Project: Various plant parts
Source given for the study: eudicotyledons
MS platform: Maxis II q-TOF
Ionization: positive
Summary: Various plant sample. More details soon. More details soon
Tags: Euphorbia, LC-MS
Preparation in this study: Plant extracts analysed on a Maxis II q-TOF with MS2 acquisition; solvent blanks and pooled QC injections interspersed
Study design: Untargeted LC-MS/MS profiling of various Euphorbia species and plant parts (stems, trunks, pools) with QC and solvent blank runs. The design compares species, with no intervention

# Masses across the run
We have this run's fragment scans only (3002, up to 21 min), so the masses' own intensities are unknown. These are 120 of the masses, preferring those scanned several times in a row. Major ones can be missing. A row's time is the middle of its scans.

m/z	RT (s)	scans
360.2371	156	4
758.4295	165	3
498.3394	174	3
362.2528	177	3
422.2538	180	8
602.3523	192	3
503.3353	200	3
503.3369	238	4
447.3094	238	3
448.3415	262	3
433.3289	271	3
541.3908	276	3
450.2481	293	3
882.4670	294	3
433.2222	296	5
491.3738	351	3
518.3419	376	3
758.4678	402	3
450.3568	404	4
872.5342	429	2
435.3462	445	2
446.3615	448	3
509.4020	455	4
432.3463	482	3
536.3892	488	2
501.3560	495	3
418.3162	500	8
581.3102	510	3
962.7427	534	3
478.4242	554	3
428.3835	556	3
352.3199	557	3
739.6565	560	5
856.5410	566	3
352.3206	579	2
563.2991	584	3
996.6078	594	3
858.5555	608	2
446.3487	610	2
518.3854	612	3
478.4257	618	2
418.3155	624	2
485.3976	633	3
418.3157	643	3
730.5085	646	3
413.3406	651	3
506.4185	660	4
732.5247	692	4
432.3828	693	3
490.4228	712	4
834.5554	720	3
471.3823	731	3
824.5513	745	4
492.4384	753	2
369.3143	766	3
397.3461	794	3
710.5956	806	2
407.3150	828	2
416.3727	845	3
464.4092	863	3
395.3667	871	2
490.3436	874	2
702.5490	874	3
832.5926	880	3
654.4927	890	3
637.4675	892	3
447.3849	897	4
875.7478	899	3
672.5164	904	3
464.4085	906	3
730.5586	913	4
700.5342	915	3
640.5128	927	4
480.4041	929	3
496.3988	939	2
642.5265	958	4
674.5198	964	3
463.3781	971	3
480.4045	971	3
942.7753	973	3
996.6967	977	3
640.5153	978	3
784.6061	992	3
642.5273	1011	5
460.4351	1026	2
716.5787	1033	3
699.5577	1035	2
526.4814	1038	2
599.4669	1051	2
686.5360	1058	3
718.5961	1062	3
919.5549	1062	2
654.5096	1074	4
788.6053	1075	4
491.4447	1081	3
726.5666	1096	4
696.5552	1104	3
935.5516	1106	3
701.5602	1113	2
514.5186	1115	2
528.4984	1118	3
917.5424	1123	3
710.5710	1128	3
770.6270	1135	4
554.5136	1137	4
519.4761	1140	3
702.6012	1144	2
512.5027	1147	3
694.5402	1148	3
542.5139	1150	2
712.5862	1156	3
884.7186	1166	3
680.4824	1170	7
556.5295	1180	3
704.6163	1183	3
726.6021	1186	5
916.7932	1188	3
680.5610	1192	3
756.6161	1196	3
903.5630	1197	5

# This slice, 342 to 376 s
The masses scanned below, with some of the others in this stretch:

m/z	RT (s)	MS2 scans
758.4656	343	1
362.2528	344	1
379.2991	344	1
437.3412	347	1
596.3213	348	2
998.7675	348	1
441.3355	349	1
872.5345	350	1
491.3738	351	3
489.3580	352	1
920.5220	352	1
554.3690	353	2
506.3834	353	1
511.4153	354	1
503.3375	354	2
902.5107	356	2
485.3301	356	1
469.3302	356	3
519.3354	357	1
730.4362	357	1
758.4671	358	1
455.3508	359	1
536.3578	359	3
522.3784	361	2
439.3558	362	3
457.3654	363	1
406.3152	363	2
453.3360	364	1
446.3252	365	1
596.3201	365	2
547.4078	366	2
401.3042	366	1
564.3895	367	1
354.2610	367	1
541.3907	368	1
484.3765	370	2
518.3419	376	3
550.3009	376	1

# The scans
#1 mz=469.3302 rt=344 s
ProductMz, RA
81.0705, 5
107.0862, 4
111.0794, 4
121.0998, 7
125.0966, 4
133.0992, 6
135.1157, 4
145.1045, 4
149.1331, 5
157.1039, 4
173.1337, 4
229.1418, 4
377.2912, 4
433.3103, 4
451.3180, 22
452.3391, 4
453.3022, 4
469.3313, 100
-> Ion formula C30H45O4+; adduct and structure open. A better scan would help confirm this. (p = 0.97).
Annotated peaks: 81.0705 = C6H9+; 107.0862 = C8H11+; 111.0794 = C7H11O+; 125.0966 = C8H13O+; 173.1337 = C13H17+; 229.1418 = C12H21O4+; 433.3103 = C30H41O2+; 451.3180 = C30H43O3+; 453.3022 = C29H41O4+; 469.3313 = precursor

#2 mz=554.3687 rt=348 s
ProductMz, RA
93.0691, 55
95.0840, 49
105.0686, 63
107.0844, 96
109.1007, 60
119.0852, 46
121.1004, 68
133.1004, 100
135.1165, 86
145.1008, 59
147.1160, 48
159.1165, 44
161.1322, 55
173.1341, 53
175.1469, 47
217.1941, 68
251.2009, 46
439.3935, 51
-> Ranked ion formulas (unconfirmed): C30H52NO8+, score 0.30.

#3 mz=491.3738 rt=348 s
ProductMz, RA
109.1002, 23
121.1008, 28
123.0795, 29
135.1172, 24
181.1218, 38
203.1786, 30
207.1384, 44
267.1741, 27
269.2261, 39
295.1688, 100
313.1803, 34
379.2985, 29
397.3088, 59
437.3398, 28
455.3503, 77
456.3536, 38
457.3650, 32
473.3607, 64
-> C30H51O5+; most likely C30H50O5 as [M+H]+. No structure assigned. (p = 0.76).
Annotated peaks: 109.1002 = C8H13+; 123.0795 = C8H11O+; 181.1218 = C11H17O2+; 203.1786 = C15H23+; 207.1384 = C13H19O2+; 267.1741 = C19H23O+; 269.2261 = C20H29+; 379.2985 = C27H39O+; 397.3088 = C27H41O2+; 437.3398 = C30H45O2+; 455.3503 = C30H47O3+; 473.3607 = C30H49O4+

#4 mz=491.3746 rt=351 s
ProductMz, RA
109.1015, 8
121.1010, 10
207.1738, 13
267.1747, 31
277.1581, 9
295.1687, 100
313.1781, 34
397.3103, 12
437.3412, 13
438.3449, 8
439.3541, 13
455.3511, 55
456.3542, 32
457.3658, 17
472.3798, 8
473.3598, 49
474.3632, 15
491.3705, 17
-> Tentative composition C30H51O5+. This ion alone may not settle the call. (p = 0.71).
Annotated peaks: 109.1015 = C8H13+; 207.1738 = C14H23O+; 267.1747 = C19H23O+; 397.3103 = C27H41O2+; 437.3412 = C30H45O2+; 455.3511 = C30H47O3+; 473.3598 = C30H49O4+; 491.3705 = precursor

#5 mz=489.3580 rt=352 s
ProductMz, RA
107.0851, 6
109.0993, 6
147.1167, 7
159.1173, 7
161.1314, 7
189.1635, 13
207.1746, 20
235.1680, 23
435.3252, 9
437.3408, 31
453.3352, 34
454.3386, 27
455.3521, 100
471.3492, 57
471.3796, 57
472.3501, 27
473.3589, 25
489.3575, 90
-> Ion formula C30H49O5+; adduct and structure open.

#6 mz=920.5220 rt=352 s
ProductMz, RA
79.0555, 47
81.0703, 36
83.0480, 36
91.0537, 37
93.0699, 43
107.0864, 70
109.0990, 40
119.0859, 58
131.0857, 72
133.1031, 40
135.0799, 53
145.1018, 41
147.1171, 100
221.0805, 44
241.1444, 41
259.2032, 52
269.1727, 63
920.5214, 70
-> Low-mass fragments fit 131.0857 C10H11+, 107.0864 C8H11+, 81.0703 C6H9+, 79.0555 C6H7+.

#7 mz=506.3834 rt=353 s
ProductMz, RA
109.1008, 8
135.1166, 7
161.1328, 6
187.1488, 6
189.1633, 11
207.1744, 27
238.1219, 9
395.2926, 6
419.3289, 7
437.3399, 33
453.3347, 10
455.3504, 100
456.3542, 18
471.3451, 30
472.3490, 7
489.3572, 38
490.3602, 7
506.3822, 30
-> C30H52NO5+; most likely C30H48O5 as [M+NH4]+. No structure assigned.

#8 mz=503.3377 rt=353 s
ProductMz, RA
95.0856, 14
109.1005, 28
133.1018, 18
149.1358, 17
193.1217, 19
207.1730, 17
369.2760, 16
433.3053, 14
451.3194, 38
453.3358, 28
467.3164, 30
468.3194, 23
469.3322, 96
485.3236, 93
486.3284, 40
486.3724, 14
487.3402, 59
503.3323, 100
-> Tentative composition C30H47O6+. (p = 0.78).
Annotated peaks: 95.0856 = C7H11+; 109.1005 = C8H13+; 193.1217 = C12H17O2+; 207.1730 = C14H23O+; 369.2760 = C25H37O2+; 467.3164 = C30H43O4+; 485.3236 = C30H45O5+; 503.3323 = precursor

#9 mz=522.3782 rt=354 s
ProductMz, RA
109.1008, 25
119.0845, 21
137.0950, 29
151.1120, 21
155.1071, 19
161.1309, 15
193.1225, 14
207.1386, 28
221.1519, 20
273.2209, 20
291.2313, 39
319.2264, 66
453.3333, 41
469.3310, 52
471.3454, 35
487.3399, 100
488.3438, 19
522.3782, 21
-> C30H52NO6+; most likely C30H48O6 as [M+NH4]+. No structure assigned. A better scan would help confirm this. (p = 0.88).
Annotated peaks: 109.1008 = C8H13+; 119.0845 = C9H11+; 137.0950 = C9H13O+; 151.1120 = C10H15O+; 155.1071 = C9H15O2+; 193.1225 = C12H17O2+; 207.1386 = C13H19O2+; 221.1519 = C14H21O2+; 273.2209 = C19H29O+; 291.2313 = C19H31O2+; 319.2264 = C20H31O3+; 469.3310 = C30H45O4+; 487.3399 = C30H47O5+; 522.3782 = precursor

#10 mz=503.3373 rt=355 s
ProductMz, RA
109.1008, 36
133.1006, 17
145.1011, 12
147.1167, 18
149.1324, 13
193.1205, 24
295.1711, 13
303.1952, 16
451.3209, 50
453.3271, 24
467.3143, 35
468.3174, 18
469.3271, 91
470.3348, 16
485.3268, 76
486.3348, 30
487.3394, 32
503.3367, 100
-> Ion formula C30H47O6+; adduct and structure open. (p = 0.99).
Annotated peaks: 109.1008 = C8H13+; 145.1011 = C11H13+; 193.1205 = C12H17O2+; 303.1952 = C19H27O3+; 467.3143 = C30H43O4+; 485.3268 = C30H45O5+; 503.3367 = precursor

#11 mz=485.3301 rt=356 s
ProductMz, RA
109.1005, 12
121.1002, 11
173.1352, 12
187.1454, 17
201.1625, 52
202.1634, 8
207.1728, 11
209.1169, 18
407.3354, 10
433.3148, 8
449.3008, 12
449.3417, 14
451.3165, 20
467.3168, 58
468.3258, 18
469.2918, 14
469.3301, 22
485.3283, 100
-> Tentative composition C30H45O5+. (p = 0.57).
Annotated peaks: 109.1005 = C8H13+; 201.1625 = C15H21+; 207.1728 = C14H23O+; 209.1169 = C12H17O3+; 449.3008 = C30H41O3+; 467.3168 = C30H43O4+; 469.2918 = C29H41O5+; 485.3283 = precursor

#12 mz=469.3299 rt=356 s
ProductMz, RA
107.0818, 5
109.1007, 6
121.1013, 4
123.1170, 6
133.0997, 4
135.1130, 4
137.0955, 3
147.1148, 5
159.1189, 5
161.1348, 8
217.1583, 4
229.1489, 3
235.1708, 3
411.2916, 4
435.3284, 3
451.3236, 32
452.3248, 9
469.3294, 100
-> Ion formula C30H45O4+; adduct and structure open. (p = 0.95).
Annotated peaks: 109.1007 = C8H13+; 137.0955 = C9H13O+; 217.1583 = C15H21O+; 235.1708 = C15H23O2+; 411.2916 = C27H39O3+; 451.3236 = C30H43O3+; 469.3294 = precursor

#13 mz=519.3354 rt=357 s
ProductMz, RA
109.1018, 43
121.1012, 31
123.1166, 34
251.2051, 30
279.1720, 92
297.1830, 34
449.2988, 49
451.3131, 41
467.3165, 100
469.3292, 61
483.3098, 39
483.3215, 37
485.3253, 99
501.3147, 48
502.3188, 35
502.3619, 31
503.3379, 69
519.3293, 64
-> Neutral losses: 2 H2O to 483.3098. Low-mass fragments fit 109.1018 C8H13+.

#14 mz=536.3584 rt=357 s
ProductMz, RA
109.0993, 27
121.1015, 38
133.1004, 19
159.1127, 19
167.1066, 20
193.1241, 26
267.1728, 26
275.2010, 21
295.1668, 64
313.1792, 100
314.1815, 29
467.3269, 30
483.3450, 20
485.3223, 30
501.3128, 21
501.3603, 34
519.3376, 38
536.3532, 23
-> Tentative composition C30H50NO7+. A better scan would help confirm this. (p = 0.71).
Annotated peaks: 109.0993 = C8H13+; 167.1066 = C10H15O2+; 193.1241 = C12H17O2+; 267.1728 = C19H23O+; 275.2010 = C18H27O2+; 536.3532 = precursor

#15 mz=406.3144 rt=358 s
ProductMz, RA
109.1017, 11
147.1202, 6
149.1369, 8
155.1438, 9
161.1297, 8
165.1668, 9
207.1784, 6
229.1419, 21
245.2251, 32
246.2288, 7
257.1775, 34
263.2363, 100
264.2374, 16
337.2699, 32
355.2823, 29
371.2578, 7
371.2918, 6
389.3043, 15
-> Low-mass fragments fit 109.1017 C8H13+.

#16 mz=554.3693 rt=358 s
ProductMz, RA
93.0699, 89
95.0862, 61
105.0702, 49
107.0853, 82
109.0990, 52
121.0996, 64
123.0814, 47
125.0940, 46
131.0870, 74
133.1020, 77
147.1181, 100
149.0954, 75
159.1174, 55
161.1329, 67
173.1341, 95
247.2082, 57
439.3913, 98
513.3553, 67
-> Low-mass fragments fit 95.0862 C7H11+.

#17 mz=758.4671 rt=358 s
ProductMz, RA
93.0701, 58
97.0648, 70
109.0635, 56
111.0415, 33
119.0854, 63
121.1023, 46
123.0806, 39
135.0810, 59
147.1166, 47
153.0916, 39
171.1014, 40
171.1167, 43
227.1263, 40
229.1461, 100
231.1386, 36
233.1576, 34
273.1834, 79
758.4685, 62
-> Not annotated.

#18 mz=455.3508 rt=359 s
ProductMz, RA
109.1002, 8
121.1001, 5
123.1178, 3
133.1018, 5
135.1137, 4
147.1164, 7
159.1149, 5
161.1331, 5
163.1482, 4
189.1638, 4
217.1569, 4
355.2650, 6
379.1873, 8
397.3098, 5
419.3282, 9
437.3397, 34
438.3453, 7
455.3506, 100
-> C30H47O3+; most likely C30H46O3 as [M+H]+. No structure assigned. (p = 0.77).
Annotated peaks: 109.1002 = C8H13+; 189.1638 = C14H21+; 217.1569 = C15H21O+; 355.2650 = C24H35O2+; 397.3098 = C27H41O2+; 419.3282 = C30H43O+; 437.3397 = C30H45O2+; 455.3506 = precursor

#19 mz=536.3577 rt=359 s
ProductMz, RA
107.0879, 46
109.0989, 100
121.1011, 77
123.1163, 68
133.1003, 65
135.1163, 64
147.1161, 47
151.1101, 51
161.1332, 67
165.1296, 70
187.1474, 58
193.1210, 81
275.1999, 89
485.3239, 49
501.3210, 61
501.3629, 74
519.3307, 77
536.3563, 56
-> Tentative composition C30H50NO7+. A better scan would help confirm this. (p = 0.69).
Annotated peaks: 151.1101 = C10H15O+; 187.1474 = C14H19+; 193.1210 = C12H17O2+; 275.1999 = C18H27O2+; 501.3210 = C30H45O6+; 519.3307 = C30H47O7+; 536.3563 = precursor

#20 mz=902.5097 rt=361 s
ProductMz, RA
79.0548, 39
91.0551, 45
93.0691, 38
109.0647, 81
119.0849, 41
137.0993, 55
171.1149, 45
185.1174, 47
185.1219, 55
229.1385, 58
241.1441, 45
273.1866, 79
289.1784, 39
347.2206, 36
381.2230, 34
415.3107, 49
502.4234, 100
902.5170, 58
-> Low-mass fragments fit 79.0548 C6H7+.

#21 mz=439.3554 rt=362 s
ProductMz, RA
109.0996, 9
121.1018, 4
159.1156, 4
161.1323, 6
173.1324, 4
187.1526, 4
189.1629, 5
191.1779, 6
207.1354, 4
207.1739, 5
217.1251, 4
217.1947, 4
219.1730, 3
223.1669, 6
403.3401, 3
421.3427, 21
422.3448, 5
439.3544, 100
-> Ion formula C30H47O2+; adduct and structure open. (p = 0.97).
Annotated peaks: 109.0996 = C8H13+; 173.1324 = C13H17+; 189.1629 = C14H21+; 191.1779 = C14H23+; 207.1354 = C13H19O2+; 207.1739 = C14H23O+; 217.1947 = C16H25+; 219.1730 = C15H23O+; 223.1669 = C14H23O2+; 421.3427 = C30H45O+; 439.3544 = precursor

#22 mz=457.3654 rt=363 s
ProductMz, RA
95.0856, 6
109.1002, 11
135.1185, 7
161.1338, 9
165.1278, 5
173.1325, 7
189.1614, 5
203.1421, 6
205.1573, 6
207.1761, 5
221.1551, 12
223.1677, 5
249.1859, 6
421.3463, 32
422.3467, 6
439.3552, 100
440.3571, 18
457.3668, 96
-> C30H49O3+; most likely C30H48O3 as [M+H]+. No structure assigned. (p = 0.88).
Annotated peaks: 95.0856 = C7H11+; 109.1002 = C8H13+; 165.1278 = C11H17O+; 173.1325 = C13H17+; 189.1614 = C14H21+; 203.1421 = C14H19O+; 205.1573 = C14H21O+; 207.1761 = C14H23O+; 221.1551 = C14H21O2+; 223.1677 = C14H23O2+; 249.1859 = C16H25O2+; 421.3463 = C30H45O+; 439.3552 = C30H47O2+; 457.3668 = precursor

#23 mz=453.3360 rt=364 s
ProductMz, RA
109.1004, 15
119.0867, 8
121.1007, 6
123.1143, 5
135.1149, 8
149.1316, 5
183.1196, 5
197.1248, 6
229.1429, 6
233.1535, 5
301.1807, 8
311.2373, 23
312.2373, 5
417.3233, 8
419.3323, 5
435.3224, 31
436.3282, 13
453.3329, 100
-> Ion formula C30H45O3+; adduct and structure open. (p = 0.98).
Annotated peaks: 109.1004 = C8H13+; 119.0867 = C9H11+; 233.1535 = C15H21O2+; 301.1807 = C19H25O3+; 311.2373 = C22H31O+; 435.3224 = C30H43O2+; 453.3329 = precursor

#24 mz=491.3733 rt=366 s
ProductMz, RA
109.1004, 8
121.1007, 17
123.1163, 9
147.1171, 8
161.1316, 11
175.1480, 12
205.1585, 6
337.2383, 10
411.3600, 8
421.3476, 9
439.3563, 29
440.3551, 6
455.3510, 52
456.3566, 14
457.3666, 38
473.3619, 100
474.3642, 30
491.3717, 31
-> Tentative composition C30H51O5+. (p = 0.76).
Annotated peaks: 109.1004 = C8H13+; 205.1585 = C14H21O+; 337.2383 = C20H33O4+; 411.3600 = C29H47O+; 455.3510 = C30H47O3+; 473.3619 = C30H49O4+; 491.3717 = precursor

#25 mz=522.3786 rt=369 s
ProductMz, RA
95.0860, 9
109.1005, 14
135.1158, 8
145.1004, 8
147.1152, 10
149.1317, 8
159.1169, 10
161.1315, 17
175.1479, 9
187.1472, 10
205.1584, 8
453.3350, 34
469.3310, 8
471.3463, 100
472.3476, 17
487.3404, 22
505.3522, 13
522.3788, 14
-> C30H52NO6+; most likely C30H48O6 as [M+NH4]+. No structure assigned.

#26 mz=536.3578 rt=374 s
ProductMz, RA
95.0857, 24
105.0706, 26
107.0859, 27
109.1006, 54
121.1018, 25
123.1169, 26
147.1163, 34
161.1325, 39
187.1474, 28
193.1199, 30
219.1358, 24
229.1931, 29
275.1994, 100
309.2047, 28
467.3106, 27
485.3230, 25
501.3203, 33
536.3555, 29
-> C30H50NO7+; most likely C30H46O7 as [M+NH4]+. No structure assigned. A better scan would help confirm this. (p = 0.80).
Annotated peaks: 95.0857 = C7H11+; 105.0706 = C8H9+; 107.0859 = C8H11+; 109.1006 = C8H13+; 187.1474 = C14H19+; 193.1199 = C12H17O2+; 219.1358 = C14H19O2+; 229.1931 = C17H25+; 275.1994 = C18H27O2+; 309.2047 = C18H29O4+; 501.3203 = C30H45O6+; 536.3555 = precursor

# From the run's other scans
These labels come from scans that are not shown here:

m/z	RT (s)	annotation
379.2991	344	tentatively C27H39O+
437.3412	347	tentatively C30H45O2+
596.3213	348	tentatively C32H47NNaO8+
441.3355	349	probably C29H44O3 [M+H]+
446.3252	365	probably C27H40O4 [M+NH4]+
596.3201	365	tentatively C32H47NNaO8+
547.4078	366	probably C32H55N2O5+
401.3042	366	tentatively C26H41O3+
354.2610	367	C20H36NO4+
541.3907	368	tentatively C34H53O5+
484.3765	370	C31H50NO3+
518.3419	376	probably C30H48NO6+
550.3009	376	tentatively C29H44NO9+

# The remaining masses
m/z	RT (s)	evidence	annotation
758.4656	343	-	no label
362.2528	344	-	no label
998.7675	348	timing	probably [2M+NH4]+ of the molecule that gives 491.3738 (C30H50O5)
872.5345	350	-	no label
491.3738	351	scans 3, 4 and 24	probably C30H50O5 [M+H]+
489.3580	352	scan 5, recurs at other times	probably C30H49O5+ (perhaps background, or a peak's tail)
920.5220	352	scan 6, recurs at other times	no label (perhaps background, or a peak's tail)
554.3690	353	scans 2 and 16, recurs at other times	no label (perhaps background, or a peak's tail)
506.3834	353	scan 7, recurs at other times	probably C30H48O5 [M+NH4]+ (perhaps background, or a peak's tail)
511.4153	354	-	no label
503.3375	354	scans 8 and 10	tentatively C30H47O6+
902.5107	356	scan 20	no label
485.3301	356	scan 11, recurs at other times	tentatively C30H45O5+ (perhaps background, or a peak's tail)
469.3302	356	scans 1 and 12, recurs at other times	probably C30H45O4+ (perhaps background, or a peak's tail)
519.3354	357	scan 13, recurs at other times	no label (perhaps background, or a peak's tail)
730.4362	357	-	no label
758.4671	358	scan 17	no label
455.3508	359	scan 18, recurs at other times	probably C30H46O3 [M+H]+ (perhaps background, or a peak's tail)
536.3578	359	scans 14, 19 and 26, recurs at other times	probably C30H46O7 [M+NH4]+ (perhaps background, or a peak's tail)
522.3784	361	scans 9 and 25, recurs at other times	probably C30H48O6 [M+NH4]+ (perhaps background, or a peak's tail)
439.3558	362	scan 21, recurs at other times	C30H47O2+ (perhaps background, or a peak's tail)
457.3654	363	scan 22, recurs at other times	probably C30H48O3 [M+H]+ (perhaps background, or a peak's tail)
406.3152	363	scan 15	no label
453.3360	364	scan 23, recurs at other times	C30H45O3+ (perhaps background, or a peak's tail)
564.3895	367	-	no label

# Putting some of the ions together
- At 351 s, 2 masses probably come from one molecule, C30H50O5: 491.3738 [M+H]+ and 998.7675 [2M+NH4]+.